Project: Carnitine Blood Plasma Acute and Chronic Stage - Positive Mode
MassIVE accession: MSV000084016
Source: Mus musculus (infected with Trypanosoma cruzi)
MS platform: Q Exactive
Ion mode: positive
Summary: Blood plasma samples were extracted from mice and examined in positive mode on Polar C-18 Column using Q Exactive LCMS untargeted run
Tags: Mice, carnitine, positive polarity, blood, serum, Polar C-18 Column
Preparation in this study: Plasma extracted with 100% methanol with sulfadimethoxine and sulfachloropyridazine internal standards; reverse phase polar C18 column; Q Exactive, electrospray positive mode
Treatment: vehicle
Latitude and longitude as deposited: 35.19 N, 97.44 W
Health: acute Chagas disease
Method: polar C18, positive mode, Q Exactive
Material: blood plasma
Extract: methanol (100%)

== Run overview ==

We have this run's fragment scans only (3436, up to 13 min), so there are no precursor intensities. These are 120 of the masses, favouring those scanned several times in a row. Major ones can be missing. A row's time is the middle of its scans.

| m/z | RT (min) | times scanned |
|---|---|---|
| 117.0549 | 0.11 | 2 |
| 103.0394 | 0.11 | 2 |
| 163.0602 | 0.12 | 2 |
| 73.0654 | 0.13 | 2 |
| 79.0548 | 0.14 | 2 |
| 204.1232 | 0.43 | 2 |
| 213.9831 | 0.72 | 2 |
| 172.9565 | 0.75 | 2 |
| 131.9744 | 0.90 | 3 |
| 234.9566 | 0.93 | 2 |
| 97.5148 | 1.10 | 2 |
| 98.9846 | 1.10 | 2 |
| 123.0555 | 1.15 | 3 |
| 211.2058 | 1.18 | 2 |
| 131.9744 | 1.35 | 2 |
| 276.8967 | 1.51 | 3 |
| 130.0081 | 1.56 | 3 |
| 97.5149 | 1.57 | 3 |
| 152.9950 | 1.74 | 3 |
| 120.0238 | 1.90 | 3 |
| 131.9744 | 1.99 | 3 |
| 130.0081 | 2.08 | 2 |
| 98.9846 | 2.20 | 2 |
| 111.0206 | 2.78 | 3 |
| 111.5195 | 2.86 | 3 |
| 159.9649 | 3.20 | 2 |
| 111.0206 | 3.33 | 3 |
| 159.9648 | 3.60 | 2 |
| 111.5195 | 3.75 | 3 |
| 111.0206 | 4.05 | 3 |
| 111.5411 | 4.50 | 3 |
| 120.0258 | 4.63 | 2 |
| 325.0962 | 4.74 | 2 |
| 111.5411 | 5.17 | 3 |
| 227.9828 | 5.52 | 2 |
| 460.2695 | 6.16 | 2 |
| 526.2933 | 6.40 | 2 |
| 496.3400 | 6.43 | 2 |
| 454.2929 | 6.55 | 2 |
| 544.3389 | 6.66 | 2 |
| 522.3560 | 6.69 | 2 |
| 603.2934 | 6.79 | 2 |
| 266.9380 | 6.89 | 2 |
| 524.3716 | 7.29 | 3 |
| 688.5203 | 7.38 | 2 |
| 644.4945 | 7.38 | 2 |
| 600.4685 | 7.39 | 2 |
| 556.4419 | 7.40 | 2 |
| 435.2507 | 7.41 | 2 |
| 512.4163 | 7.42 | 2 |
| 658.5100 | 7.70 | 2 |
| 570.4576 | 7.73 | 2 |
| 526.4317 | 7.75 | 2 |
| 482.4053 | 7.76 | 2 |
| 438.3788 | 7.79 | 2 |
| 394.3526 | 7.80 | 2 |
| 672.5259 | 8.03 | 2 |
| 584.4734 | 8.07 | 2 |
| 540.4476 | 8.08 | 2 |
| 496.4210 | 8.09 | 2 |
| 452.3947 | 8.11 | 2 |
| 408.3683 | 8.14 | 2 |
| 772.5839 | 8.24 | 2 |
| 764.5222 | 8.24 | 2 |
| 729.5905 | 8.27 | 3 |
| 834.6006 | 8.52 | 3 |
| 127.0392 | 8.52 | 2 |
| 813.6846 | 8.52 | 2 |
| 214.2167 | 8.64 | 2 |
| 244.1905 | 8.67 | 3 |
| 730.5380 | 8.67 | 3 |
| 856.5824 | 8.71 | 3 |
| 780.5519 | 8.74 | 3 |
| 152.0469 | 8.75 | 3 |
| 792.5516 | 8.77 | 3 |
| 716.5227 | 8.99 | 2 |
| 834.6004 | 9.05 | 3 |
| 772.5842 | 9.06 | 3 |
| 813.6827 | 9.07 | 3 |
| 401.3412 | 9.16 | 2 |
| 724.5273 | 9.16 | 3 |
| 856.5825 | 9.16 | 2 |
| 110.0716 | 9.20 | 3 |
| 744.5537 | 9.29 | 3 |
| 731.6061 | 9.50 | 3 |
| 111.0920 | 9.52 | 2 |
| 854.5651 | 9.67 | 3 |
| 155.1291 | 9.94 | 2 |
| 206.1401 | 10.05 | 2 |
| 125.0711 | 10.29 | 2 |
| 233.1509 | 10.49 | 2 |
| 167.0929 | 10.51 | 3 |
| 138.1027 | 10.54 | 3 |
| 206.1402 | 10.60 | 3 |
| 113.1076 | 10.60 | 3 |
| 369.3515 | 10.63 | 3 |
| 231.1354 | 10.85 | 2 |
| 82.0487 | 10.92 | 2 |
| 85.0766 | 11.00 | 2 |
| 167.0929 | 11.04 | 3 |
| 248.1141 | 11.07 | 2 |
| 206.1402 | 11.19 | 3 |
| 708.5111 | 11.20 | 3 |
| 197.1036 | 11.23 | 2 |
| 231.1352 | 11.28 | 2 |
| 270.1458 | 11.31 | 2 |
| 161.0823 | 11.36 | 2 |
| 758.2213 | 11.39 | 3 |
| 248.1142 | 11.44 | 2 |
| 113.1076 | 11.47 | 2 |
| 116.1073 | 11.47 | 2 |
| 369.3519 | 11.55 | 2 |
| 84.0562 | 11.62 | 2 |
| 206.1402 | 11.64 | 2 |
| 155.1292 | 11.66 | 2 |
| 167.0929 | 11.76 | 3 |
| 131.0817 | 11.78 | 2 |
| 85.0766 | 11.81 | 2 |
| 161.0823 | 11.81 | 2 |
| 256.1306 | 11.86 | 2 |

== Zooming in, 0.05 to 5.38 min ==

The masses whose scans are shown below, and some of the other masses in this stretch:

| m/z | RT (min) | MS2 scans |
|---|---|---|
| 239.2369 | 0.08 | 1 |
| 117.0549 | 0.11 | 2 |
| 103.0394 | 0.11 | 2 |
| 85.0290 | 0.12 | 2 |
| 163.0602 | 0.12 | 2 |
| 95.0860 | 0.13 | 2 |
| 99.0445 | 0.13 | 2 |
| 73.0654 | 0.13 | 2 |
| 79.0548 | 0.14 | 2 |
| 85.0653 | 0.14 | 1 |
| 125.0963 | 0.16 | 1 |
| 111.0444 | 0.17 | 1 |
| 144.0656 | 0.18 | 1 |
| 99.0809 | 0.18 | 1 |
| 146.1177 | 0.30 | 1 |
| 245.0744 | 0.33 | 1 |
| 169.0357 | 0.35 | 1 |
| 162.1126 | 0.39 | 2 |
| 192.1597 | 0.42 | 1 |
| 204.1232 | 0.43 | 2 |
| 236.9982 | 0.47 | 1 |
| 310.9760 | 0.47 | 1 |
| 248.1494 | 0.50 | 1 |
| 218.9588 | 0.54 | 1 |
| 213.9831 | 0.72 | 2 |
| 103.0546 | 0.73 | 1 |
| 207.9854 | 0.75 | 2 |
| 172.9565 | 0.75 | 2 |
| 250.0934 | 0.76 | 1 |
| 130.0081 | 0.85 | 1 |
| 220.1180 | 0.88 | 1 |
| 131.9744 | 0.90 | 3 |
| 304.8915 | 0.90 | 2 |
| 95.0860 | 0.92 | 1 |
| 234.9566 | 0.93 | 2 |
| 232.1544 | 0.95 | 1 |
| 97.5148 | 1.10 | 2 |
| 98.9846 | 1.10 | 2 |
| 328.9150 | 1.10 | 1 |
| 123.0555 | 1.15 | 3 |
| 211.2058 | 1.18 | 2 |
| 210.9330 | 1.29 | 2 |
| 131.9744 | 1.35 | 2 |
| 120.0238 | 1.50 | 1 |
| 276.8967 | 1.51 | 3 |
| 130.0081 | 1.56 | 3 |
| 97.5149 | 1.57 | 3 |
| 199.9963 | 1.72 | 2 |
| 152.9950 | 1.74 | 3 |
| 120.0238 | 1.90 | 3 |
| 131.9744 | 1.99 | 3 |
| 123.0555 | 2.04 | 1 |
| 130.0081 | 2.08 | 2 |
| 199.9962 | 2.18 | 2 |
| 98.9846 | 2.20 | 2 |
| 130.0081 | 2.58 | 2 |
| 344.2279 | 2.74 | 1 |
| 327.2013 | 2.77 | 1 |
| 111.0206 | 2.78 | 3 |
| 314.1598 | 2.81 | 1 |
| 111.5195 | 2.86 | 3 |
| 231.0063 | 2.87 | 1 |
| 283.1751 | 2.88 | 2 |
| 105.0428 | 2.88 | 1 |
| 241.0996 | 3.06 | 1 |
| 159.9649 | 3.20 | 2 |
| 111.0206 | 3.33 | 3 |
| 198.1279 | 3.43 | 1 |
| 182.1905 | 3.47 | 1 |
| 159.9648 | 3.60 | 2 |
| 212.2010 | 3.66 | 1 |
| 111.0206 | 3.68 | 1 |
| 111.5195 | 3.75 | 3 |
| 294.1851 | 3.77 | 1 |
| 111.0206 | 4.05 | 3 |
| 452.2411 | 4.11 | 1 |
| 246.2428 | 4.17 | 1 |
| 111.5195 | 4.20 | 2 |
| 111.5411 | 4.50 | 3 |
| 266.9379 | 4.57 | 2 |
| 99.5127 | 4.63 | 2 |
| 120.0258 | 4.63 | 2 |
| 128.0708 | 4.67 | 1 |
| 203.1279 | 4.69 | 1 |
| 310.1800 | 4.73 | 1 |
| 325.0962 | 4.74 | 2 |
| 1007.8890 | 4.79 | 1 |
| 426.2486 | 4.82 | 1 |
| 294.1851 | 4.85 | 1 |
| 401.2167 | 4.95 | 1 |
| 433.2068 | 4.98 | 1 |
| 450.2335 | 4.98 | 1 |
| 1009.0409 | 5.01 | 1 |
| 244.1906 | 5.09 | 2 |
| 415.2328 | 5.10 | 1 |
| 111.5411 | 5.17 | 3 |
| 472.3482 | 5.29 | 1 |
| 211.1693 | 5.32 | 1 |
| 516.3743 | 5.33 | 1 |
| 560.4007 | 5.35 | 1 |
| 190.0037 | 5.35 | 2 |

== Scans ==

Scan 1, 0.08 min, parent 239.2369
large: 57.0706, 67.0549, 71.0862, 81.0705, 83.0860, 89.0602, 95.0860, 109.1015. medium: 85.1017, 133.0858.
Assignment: The ion is C16H31O+.
Peak assignments: 57.0706: C4H9+ loss of C12H22O; 67.0549: C5H7+ loss of C11H24O; 71.0862: C5H11+ loss of C11H20O; 81.0705: C6H9+ loss of C10H22O; 83.0860: C6H11+ loss of C10H20O; 85.1017: C6H13+ loss of C10H18O; 95.0860: C7H11+ loss of C9H20O; 109.1015: C8H13+ loss of C8H18O

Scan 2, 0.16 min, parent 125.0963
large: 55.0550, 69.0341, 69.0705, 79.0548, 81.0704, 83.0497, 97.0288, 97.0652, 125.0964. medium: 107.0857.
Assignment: The ion is C8H13O+.
Peak assignments: 55.0550: C4H7+ loss of C4H6O; 69.0341: C4H5O+ loss of C4H8; 69.0705: C5H9+ loss of C3H4O; 79.0548: C6H7+ loss of C2H6O; 81.0704: C6H9+ loss of C2H4O; 83.0497: C5H7O+ loss of C3H6; 97.0652: C6H9O+ loss of C2H4; 107.0857: C8H11+ loss of H2O; 125.0964: precursor

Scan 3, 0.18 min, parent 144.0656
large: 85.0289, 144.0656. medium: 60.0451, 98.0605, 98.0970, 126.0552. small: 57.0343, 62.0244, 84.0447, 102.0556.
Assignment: The ion is C6H10NO3+.
Peak assignments: 57.0343: C3H5O+ loss of C3H5NO2; 60.0451: C2H6NO+ loss of C4H4O2; 62.0244: CH4NO2+ loss of C5H6O; 84.0447: C4H6NO+ loss of C2H4O2; 85.0289: C4H5O2+ loss of C2H5NO; 98.0605: C5H8NO+ loss of CH2O2; 102.0556: C4H8NO2+ loss of C2H2O; 126.0552: C6H8NO2+ loss of H2O; 144.0656: precursor

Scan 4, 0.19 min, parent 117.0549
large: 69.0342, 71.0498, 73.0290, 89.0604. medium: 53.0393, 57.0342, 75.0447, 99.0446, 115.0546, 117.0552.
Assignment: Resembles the [M+H-H2O]+ spectrum of Monomethyl glutaric acid (COC(=O)CCCC(=O)O, m/z 129.0546); the precursor differs by -C. That gives C5H9O3+. The link is tentative.
Peak assignments: 53.0393: C4H5+ loss of CH2O2 + H2O; 57.0342: C3H5O+ loss of C2H4O2; 69.0342: C4H5O+ loss of CH4O2; 71.0498: C4H7O+ loss of CH2O2; 73.0290: C3H5O2+ loss of C2H4O; 99.0446: C5H7O2+ loss of H2O; 117.0552: precursor

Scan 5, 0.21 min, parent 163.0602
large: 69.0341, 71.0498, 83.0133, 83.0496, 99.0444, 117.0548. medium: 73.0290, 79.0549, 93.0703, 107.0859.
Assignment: The ion is C6H11O5+.
Peak assignments: 69.0341: C4H5O+ loss of C2H6O4; 71.0498: C4H7O+ loss of C2H4O4; 73.0290: C3H5O2+ loss of C3H6O3; 83.0133: C4H3O2+; 83.0496: C5H7O+ loss of CH4O4; 99.0444: C5H7O2+ loss of CH2O2 + H2O; 117.0548: C5H9O3+ loss of CH2O2

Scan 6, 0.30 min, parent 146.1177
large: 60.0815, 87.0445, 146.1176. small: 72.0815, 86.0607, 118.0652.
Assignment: The ion is C7H16NO2+.
Peak assignments: 60.0815: C3H10N+ loss of C4H6O2; 87.0445: C4H7O2+ loss of C3H9N; 146.1176: precursor

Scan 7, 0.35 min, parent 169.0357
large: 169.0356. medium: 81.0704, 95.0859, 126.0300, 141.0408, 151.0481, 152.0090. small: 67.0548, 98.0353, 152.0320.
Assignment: [M+H]+ of C5H4N4O3; best candidate, uncertain: Uric acid, O=c1[nH]c(=O)c2[nH]c(O)nc2[nH]1.
Peak assignments: 98.0353: C3H4N3O+ loss of C2HNO2; 126.0300: C4H4N3O2+ loss of HNCO; 141.0408: C4H5N4O2+ loss of CO; 169.0356: precursor
Candidates for C5H4N4O3 [M+H]+, with the chance of each: Uric acid, O=c1[nH]c(=O)c2[nH]c(O)nc2[nH]1 (0.56); 2,4-dihydro-1H-pyrazolo[4,3-d]pyrimidine-3,5,7-trione, O=c1[nH]c(=O)c2[nH][nH]c(=O)c2[nH]1 (0.04); none of these (0.40)

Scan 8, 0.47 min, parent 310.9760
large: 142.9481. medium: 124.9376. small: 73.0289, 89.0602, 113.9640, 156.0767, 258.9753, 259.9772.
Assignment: Likely inorganic or metal-containing ion.

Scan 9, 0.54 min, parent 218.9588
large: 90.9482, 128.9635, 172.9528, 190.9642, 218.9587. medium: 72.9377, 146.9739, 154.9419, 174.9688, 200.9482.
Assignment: Likely inorganic or metal-containing ion.

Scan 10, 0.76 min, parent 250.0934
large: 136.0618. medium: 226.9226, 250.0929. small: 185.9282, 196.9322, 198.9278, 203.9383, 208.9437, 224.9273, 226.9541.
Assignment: Unknown.

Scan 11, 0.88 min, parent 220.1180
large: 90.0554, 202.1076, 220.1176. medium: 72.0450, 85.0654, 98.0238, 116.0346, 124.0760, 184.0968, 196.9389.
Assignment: [M+H]+ of C9H17NO5, probably pantothenic acid, CC(C)(CO)C(O)C(=O)NCCC(=O)O.
Peak assignments: 72.0450: C3H6NO+ loss of C6H12O4; 85.0654: C5H9O+ loss of C4H9NO4; 90.0554: C3H8NO2+ loss of C6H10O3; 98.0238: C4H4NO2+; 116.0346: C4H6NO3+ (*C(=O)NCCC(=O)O); 124.0760: C7H10NO+; 184.0968: C9H14NO3+ loss of 2 H2O; 202.1076: C9H16NO4+ loss of H2O; 220.1176: precursor
Candidates for C9H17NO5 [M+H]+, with the chance of each: pantothenic acid, CC(C)(CO)C(O)C(=O)NCCC(=O)O (0.84); none of these (0.16)

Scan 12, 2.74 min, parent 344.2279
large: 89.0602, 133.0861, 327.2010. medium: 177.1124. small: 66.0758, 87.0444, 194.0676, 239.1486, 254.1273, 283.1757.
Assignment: heptaethylene glycol, OCCOCCOCCOCCOCCOCCOCCO; C14H30O8, [M+NH4]+. No standard was run.
Peak assignments: 89.0602: C4H9O2+ (*CCOCCO); 133.0861: C6H13O3+ (*CCOCCOCCO); 177.1124: C8H17O4+ (*CCOCCOCCOCCO); 327.2010: C14H31O8+ loss of NH3
Candidates for C14H30O8 [M+NH4]+, with the chance of each: heptaethylene glycol, OCCOCCOCCOCCOCCOCCOCCO (0.96); none of these (0.04)

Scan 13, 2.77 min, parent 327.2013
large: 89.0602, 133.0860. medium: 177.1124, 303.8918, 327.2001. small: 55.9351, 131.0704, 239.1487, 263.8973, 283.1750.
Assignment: Elutes with scan 12, and the two masses fit one molecule, C14H30O8, as [M+NH4]+ there and [M+H]+ here. The ion is then C14H31O8+.
Peak assignments: 89.0602: C4H9O2+; 133.0860: C6H13O3+ loss of C8H18O5; 177.1124: C8H17O4+ loss of C6H14O4; 327.2001: precursor

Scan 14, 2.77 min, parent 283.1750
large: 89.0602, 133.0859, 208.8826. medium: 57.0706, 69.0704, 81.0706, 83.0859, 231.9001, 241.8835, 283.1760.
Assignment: The ion is C12H27O7+. Likely class: Organooxygen compounds. May be an in-source fragment.
Peak assignments: 57.0706: C4H9+; 69.0704: C5H9+; 81.0706: C6H9+; 83.0859: C6H11+; 89.0602: C4H9O2+ loss of C8H18O5; 133.0859: C6H13O3+ loss of C6H14O4; 283.1760: precursor

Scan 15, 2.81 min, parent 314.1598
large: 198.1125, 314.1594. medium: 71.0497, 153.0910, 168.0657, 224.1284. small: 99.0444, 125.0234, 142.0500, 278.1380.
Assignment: Tentative composition C15H24NO6+.
Peak assignments: 71.0497: C4H7O+; 99.0444: C5H7O2+; 125.0234: C6H5O3+ loss of C9H19NO3; 142.0500: C6H8NO3+ loss of C9H16O3; 153.0910: C9H13O2+ loss of C6H11NO4; 168.0657: C8H10NO3+ loss of C7H14O3; 198.1125: C10H16NO3+ loss of C5H8O3; 224.1284: C12H18NO3+ loss of C3H6O3; 314.1594: precursor

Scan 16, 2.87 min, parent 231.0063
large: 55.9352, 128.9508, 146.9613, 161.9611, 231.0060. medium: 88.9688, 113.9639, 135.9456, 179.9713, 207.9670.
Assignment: Likely inorganic or metal-containing ion.

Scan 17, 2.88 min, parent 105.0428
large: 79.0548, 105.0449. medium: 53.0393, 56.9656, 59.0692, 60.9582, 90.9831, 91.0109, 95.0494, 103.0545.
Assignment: Low-mass fragments fit 53.0393 C4H5+.

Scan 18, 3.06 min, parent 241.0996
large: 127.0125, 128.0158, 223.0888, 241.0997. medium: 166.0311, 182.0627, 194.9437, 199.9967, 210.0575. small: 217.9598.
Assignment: Probably not a sample metabolite as such: iron adduct ion, FeC10H21N2O+.

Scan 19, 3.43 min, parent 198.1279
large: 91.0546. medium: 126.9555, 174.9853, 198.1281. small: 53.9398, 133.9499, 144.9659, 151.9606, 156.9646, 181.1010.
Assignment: The ion is C14H16N+.
Peak assignments: 91.0546: C7H7+ loss of C7H9N; 198.1281: precursor

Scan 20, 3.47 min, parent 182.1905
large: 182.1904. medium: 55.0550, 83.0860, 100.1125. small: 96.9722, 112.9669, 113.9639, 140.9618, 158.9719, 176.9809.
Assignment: The ion is C12H24N+.
Peak assignments: 55.0550: C4H7+ loss of C8H17N; 83.0860: C6H11+ loss of C6H13N; 100.1125: C6H14N+ loss of C6H10; 182.1904: precursor

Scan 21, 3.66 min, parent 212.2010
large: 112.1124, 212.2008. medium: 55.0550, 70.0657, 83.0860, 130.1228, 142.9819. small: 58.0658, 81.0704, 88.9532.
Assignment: Ion C13H26NO+, likely [M+H]+ of C13H25NO; structure open.
Peak assignments: 55.0550: C4H7+ loss of C9H19NO; 58.0658: C3H8N+ loss of C10H18O; 70.0657: C4H8N+ loss of C9H18O; 81.0704: C6H9+ loss of C7H17NO; 83.0860: C6H11+ loss of C7H15NO; 112.1124: C7H14N+ loss of C6H12O; 130.1228: C7H16NO+ loss of C6H10; 212.2008: precursor

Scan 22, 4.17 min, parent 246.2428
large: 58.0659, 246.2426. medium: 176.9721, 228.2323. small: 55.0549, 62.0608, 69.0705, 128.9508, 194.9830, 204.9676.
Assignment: Ion C14H32NO2+, likely [M+H]+ of C14H31NO2; structure open.
Peak assignments: 55.0549: C4H7+; 58.0659: C3H8N+ loss of C11H24O2; 62.0608: C2H8NO+ loss of C12H24O; 69.0705: C5H9+; 228.2323: C14H30NO+ loss of H2O; 246.2426: precursor
Candidates for C14H31NO2 [M+H]+, with the chance of each: 2-hydroxy-N,N-dimethyldodecan-1-amine oxide, CCCCCCCCCCC(O)C[N+](C)(C)[O-] (0.21); none of these (0.79)

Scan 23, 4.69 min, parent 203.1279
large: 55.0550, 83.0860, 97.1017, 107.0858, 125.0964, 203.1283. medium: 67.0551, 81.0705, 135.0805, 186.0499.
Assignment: [M+H]+ of C10H18O4; best candidate, uncertain: COC(=O)CCCCCCCC(=O)O.
Peak assignments: 55.0550: C4H7+ loss of C6H12O4; 67.0551: C5H7+ loss of C5H12O4; 81.0705: C6H9+ loss of C4H10O4; 83.0860: C6H11+ loss of C4H8O4; 97.1017: C7H13+ loss of C3H6O4; 107.0858: C8H11+; 125.0964: C8H13O+ loss of C2H6O3; 135.0805: C9H11O+; 203.1283: precursor
Candidates for C10H18O4 [M+H]+, with the chance of each: COC(=O)CCCCCCCC(=O)O (0.64); Sebacic acid, O=C(O)CCCCCCCCC(=O)O (0.09); none of these (0.27)

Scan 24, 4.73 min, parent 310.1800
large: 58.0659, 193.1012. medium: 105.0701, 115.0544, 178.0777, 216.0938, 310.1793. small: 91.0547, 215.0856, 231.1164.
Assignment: The ion is C20H24NO2+.
Peak assignments: 58.0659: C3H8N+; 91.0547: C7H7+; 105.0701: C8H9+; 115.0544: C9H7+ loss of C11H17NO2; 178.0777: C14H10+•; 193.1012: C15H13+ loss of C5H11NO2; 215.0856: C17H11+; 231.1164: C18H15+; 310.1793: precursor

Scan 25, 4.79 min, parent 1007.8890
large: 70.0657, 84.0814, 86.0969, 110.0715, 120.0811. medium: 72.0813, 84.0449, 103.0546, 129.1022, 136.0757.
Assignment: Low-mass fragments fit 120.0811 C8H10N+, 110.0715 C5H8N3+, 103.0546 C8H7+, 86.0969 C5H12N+, 84.0814 C5H10N+, 84.0449 C4H6NO+, 72.0813 C4H10N+, 70.0657 C4H8N+. Often a marker: 120.0811 (phenylalanine immonium), 110.0715 (histidine immonium), 86.0969 (leucine or isoleucine immonium); isomers are possible.

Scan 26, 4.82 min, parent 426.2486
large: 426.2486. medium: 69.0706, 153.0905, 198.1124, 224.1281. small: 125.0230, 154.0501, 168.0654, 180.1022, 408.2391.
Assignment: Tentative composition C22H36NO7+.
Peak assignments: 69.0706: C5H9+; 125.0230: C6H5O3+; 153.0905: C9H13O2+; 154.0501: C7H8NO3+; 168.0654: C8H10NO3+; 180.1022: C10H14NO2+; 198.1124: C10H16NO3+; 224.1281: C12H18NO3+; 408.2391: C22H34NO6+ loss of H2O; 426.2486: precursor

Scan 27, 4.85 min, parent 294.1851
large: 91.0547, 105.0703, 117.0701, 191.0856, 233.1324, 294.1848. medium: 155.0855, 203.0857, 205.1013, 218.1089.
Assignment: The ion is C20H24NO+.
Peak assignments: 91.0547: C7H7+; 105.0703: C8H9+ loss of C12H15NO; 117.0701: C9H9+ loss of C11H15NO; 155.0855: C12H11+ loss of C8H13NO; 191.0856: C15H11+ loss of C5H13NO; 205.1013: C16H13+ loss of C4H11NO; 218.1089: C17H14+•; 233.1324: C18H17+ loss of C2H7NO; 294.1848: precursor

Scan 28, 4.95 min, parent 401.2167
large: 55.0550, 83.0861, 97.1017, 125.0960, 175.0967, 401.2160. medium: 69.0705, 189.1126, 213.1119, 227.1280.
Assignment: Tentative composition C20H33O8+.
Peak assignments: 55.0550: C4H7+; 69.0705: C5H9+; 83.0861: C6H11+; 97.1017: C7H13+; 125.0960: C8H13O+; 175.0967: C8H15O4+; 189.1126: C9H17O4+; 213.1119: C11H17O4+ loss of C9H16O4; 227.1280: C12H19O4+ loss of C8H14O4; 401.2160: precursor

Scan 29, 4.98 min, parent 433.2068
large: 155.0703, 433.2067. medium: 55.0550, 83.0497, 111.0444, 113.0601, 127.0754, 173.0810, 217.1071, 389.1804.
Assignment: The ion is C20H33O10+.
Peak assignments: 55.0550: C4H7+; 83.0497: C5H7O+; 111.0444: C6H7O2+; 113.0601: C6H9O2+; 127.0754: C7H11O2+; 155.0703: C8H11O3+; 173.0810: C8H13O4+; 217.1071: C10H17O5+; 389.1804: C18H29O9+ loss of C2H4O; 433.2067: precursor

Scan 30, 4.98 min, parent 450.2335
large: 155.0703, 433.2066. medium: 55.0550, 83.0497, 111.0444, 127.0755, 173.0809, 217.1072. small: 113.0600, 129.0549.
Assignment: [M+NH4]+ of C20H32O10, probably 1,4,7,14,17,20-hexaoxacyclohexacosane-8,13,21,26-tetrone, O=C1CCCCC(=O)OCCOCCOC(=O)CCCCC(=O)OCCOCCO1.
Peak assignments: 55.0550: C4H7+; 83.0497: C5H7O+; 111.0444: C6H7O2+; 113.0600: C6H9O2+; 127.0755: C7H11O2+; 129.0549: C6H9O3+; 155.0703: C8H11O3+; 173.0809: C8H13O4+; 217.1072: C10H17O5+; 433.2066: C20H33O10+ loss of NH3
Candidates for C20H32O10 [M+NH4]+, with the chance of each: 1,4,7,14,17,20-hexaoxacyclohexacosane-8,13,21,26-tetrone, O=C1CCCCC(=O)OCCOCCOC(=O)CCCCC(=O)OCCOCCO1 (0.72); none of these (0.28)

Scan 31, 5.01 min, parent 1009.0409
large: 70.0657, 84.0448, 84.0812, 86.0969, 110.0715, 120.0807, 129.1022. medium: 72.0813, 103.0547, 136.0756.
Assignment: Low-mass fragments fit 120.0807 C8H10N+, 110.0715 C5H8N3+, 103.0547 C8H7+, 86.0969 C5H12N+, 84.0812 C5H10N+, 84.0448 C4H6NO+, 72.0813 C4H10N+, 70.0657 C4H8N+. Often a marker: 120.0807 (phenylalanine immonium), 110.0715 (histidine immonium), 86.0969 (leucine or isoleucine immonium); isomers are possible.

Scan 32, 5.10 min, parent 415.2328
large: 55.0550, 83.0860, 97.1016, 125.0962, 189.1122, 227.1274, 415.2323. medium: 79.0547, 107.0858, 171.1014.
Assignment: The ion is C21H35O8+.
Peak assignments: 55.0550: C4H7+; 79.0547: C6H7+; 83.0860: C6H11+; 97.1016: C7H13+; 107.0858: C8H11+; 125.0962: C8H13O+; 171.1014: C9H15O3+; 189.1122: C9H17O4+; 227.1274: C12H19O4+ loss of C9H16O4; 415.2323: precursor

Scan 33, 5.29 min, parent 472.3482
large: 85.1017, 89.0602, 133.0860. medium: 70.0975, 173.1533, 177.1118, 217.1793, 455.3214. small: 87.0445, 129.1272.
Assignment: [M+NH4]+ of C22H46O9; best candidate, uncertain: CCCCCCOCCOCCOCCOCCOCCOCCOCCOCCO. Likely class: Organooxygen compounds.
Peak assignments: 85.1017: C6H13+; 87.0445: C4H7O2+; 89.0602: C4H9O2+; 129.1272: C8H17O+; 133.0860: C6H13O3+; 173.1533: C10H21O2+; 177.1118: C8H17O4+; 455.3214: C22H47O9+ loss of NH3
Candidates for C22H46O9 [M+NH4]+, with the chance of each: CCCCCCOCCOCCOCCOCCOCCOCCOCCOCCO (0.59); CCC(C)CCOCCOCCOCCOCCOCCOCCOCCOCCO (0.08); none of these (0.33)

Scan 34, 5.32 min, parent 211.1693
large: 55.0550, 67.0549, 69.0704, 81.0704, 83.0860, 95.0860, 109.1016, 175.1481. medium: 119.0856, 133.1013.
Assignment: Likely the lipid FA 13:1;O (C13H24O3, [M+H-H2O]+).
Peak assignments: 55.0550: C4H7+ loss of C9H16O2; 67.0549: C5H7+ loss of C8H16O2; 69.0704: C5H9+ loss of C8H14O2; 81.0704: C6H9+ loss of C7H14O2; 83.0860: C6H11+ loss of C7H12O2; 95.0860: C7H11+ loss of C6H12O2; 109.1016: C8H13+ loss of C5H10O2; 133.1013: C10H13+; 175.1481: C13H19+ loss of 2 H2O

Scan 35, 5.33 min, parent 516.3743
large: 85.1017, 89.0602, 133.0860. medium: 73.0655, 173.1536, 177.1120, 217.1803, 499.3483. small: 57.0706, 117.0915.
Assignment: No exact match. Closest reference: Polidocanol, CCCCCCCCCCCCOCCOCCOCCOCCOCCOCCOCCOCCOCCO ([M+NH4]+ 600.4681), shifted by -84.0939 (-C6H12). So [M+NH4]+ of C24H50O10. Suggests C6H12 fewer (shorter chain). Treat the relationship as a lead only.
Peak assignments: 57.0706: C4H9+; 73.0655: C4H9O+; 85.1017: C6H13+; 89.0602: C4H9O2+; 117.0915: C6H13O2+; 133.0860: C6H13O3+; 173.1536: C10H21O2+; 177.1120: C8H17O4+; 217.1803: C12H25O3+; 499.3483: C24H51O10+ loss of NH3

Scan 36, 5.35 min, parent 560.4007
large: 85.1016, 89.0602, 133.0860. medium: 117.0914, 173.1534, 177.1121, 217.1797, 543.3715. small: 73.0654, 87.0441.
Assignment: [M+NH4]+ of C26H54O11; best candidate, uncertain: CCCCCCOCCOCCOCCOCCOCCOCCOCCOCCOCCOCCO. Likely class: Organooxygen compounds.
Peak assignments: 73.0654: C4H9O+; 85.1016: C6H13+; 87.0441: C4H7O2+; 89.0602: C4H9O2+; 117.0914: C6H13O2+; 133.0860: C6H13O3+; 173.1534: C10H21O2+; 177.1121: C8H17O4+; 217.1797: C12H25O3+
Candidates for C26H54O11 [M+NH4]+, with the chance of each: CCCCCCOCCOCCOCCOCCOCCOCCOCCOCCOCCOCCO (0.52); CCC(C)CCOCCOCCOCCOCCOCCOCCOCCOCCOCCOCCO (in silico) (0.03); none of these (0.45)

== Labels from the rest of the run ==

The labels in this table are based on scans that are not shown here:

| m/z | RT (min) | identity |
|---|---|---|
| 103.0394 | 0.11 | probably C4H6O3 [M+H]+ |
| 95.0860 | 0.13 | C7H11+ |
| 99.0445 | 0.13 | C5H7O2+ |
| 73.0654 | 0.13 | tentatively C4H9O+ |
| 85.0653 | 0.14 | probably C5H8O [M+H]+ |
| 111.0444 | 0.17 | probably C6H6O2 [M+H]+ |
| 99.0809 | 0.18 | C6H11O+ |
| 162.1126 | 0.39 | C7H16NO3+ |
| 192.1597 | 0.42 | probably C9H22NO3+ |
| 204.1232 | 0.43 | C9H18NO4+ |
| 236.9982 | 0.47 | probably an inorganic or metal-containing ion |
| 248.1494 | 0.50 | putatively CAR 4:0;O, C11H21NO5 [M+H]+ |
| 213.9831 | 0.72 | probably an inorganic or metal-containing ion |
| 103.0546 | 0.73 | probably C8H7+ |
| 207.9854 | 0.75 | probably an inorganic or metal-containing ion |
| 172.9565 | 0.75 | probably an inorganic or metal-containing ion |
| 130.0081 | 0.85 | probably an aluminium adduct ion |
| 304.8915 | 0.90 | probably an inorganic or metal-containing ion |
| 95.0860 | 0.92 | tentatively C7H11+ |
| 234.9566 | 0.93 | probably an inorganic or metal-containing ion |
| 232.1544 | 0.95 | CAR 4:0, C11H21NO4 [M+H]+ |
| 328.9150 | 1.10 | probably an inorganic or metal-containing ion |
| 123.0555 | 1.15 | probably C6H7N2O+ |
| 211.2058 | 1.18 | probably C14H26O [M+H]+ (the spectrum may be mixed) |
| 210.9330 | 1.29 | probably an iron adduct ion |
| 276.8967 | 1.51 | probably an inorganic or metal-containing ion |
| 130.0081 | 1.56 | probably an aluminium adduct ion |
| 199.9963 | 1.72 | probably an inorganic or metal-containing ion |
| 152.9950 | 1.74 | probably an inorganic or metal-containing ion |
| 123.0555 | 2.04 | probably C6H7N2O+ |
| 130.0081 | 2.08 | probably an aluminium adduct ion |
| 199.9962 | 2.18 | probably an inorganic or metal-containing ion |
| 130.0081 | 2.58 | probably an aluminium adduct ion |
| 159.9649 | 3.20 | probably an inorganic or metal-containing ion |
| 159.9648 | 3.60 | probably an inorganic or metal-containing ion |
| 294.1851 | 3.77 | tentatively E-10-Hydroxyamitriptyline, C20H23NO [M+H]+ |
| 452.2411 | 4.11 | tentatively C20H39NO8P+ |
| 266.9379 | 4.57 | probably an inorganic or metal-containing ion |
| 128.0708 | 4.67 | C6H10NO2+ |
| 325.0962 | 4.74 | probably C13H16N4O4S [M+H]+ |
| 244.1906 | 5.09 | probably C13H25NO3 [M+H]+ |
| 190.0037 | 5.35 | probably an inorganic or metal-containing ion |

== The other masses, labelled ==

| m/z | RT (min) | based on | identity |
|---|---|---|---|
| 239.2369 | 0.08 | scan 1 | C16H31O+ |
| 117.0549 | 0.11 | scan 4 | C5H9O3+ |
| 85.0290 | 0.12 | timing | probably [M+H-H2O]+ of the molecule that gives 103.0394 (C4H6O3) |
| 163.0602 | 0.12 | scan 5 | C6H11O5+ |
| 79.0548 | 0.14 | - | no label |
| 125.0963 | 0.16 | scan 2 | C8H13O+ |
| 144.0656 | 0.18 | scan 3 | C6H10NO3+ |
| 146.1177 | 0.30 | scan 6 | C7H16NO2+ |
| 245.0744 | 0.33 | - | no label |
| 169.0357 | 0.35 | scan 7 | tentatively Uric acid, C5H4N4O3 [M+H]+ |
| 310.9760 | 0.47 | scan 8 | probably an inorganic or metal-containing ion |
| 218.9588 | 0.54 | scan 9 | probably an inorganic or metal-containing ion |
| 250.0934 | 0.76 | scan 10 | no label |
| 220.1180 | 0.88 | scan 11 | likely pantothenic acid, C9H17NO5 [M+H]+ |
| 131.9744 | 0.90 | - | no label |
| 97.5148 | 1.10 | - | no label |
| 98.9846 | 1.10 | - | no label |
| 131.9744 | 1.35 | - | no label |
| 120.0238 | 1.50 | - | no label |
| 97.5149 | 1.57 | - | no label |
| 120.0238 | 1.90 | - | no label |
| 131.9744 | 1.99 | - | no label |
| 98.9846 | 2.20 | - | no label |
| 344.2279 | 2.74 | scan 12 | heptaethylene glycol, C14H30O8 [M+NH4]+, usually a lab contaminant |
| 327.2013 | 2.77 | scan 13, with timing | probably [M+H]+ of the molecule that gives 344.2279 (heptaethylene glycol), usually a lab contaminant |
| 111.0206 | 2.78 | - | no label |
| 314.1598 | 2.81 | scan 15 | tentatively C15H24NO6+ |
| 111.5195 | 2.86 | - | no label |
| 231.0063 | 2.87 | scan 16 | probably an inorganic or metal-containing ion |
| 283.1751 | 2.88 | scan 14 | C12H27O7+ |
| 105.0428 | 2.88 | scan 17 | no label |
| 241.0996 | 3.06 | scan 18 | probably an iron adduct ion |
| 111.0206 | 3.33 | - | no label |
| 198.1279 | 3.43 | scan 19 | C14H16N+ |
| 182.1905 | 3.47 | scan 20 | C12H24N+ |
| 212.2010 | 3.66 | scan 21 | probably C13H25NO [M+H]+ |
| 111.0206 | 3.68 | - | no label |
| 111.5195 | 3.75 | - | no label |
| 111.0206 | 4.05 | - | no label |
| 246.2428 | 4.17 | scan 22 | probably C14H31NO2 [M+H]+ |
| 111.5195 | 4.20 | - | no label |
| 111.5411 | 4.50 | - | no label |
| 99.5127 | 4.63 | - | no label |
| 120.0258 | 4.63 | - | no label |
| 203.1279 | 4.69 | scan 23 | tentatively COC(=O)CCCCCCCC(=O)O, C10H18O4 [M+H]+ |
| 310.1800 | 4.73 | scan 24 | C20H24NO2+ |
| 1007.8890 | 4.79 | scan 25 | no label |
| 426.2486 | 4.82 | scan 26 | tentatively C22H36NO7+ |
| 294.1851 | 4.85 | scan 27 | C20H24NO+ |
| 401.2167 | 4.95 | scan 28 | tentatively C20H33O8+ |
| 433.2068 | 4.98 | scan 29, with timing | probably [M+H]+ of the molecule that gives 450.2335 (C20H32O10), usually a lab contaminant |
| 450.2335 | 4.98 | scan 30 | likely 1,4,7,14,17,20-hexaoxacyclohexacosane-8,13,21,26-tetrone, C20H32O10 [M+NH4]+, usually a lab contaminant |
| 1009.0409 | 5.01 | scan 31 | no label |
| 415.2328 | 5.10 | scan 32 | C21H35O8+ |
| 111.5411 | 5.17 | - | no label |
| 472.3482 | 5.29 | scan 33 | tentatively CCCCCCOCCOCCOCCOCCOCCOCCOCCOCCO, C22H46O9 [M+NH4]+, usually a lab contaminant |
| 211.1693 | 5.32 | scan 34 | likely FA 13:1;O, C13H24O3 [M+H-H2O]+ |
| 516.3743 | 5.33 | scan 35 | probably C24H50O10 [M+NH4]+, in a PEG-type series, so probably a contaminant |
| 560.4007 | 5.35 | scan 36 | tentatively CCCCCCOCCOCCOCCOCCOCCOCCOCCOCCOCCOCCO, C26H54O11 [M+NH4]+, usually a lab contaminant |

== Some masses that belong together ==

- At 0.11 min, 2 masses probably come from one molecule, C4H6O3: 103.0394 [M+H]+ and 85.0290 [M+H-H2O]+.
- At 2.74 min, 2 masses probably come from one molecule, heptaethylene glycol (C14H30O8), usually a lab contaminant: 344.2279 [M+NH4]+ and 327.2013 [M+H]+.
- At 4.98 min, 2 masses probably come from one molecule, likely 1,4,7,14,17,20-hexaoxacyclohexacosane-8,13,21,26-tetrone (C20H32O10), usually a lab contaminant: 450.2335 [M+NH4]+ and 433.2068 [M+H]+.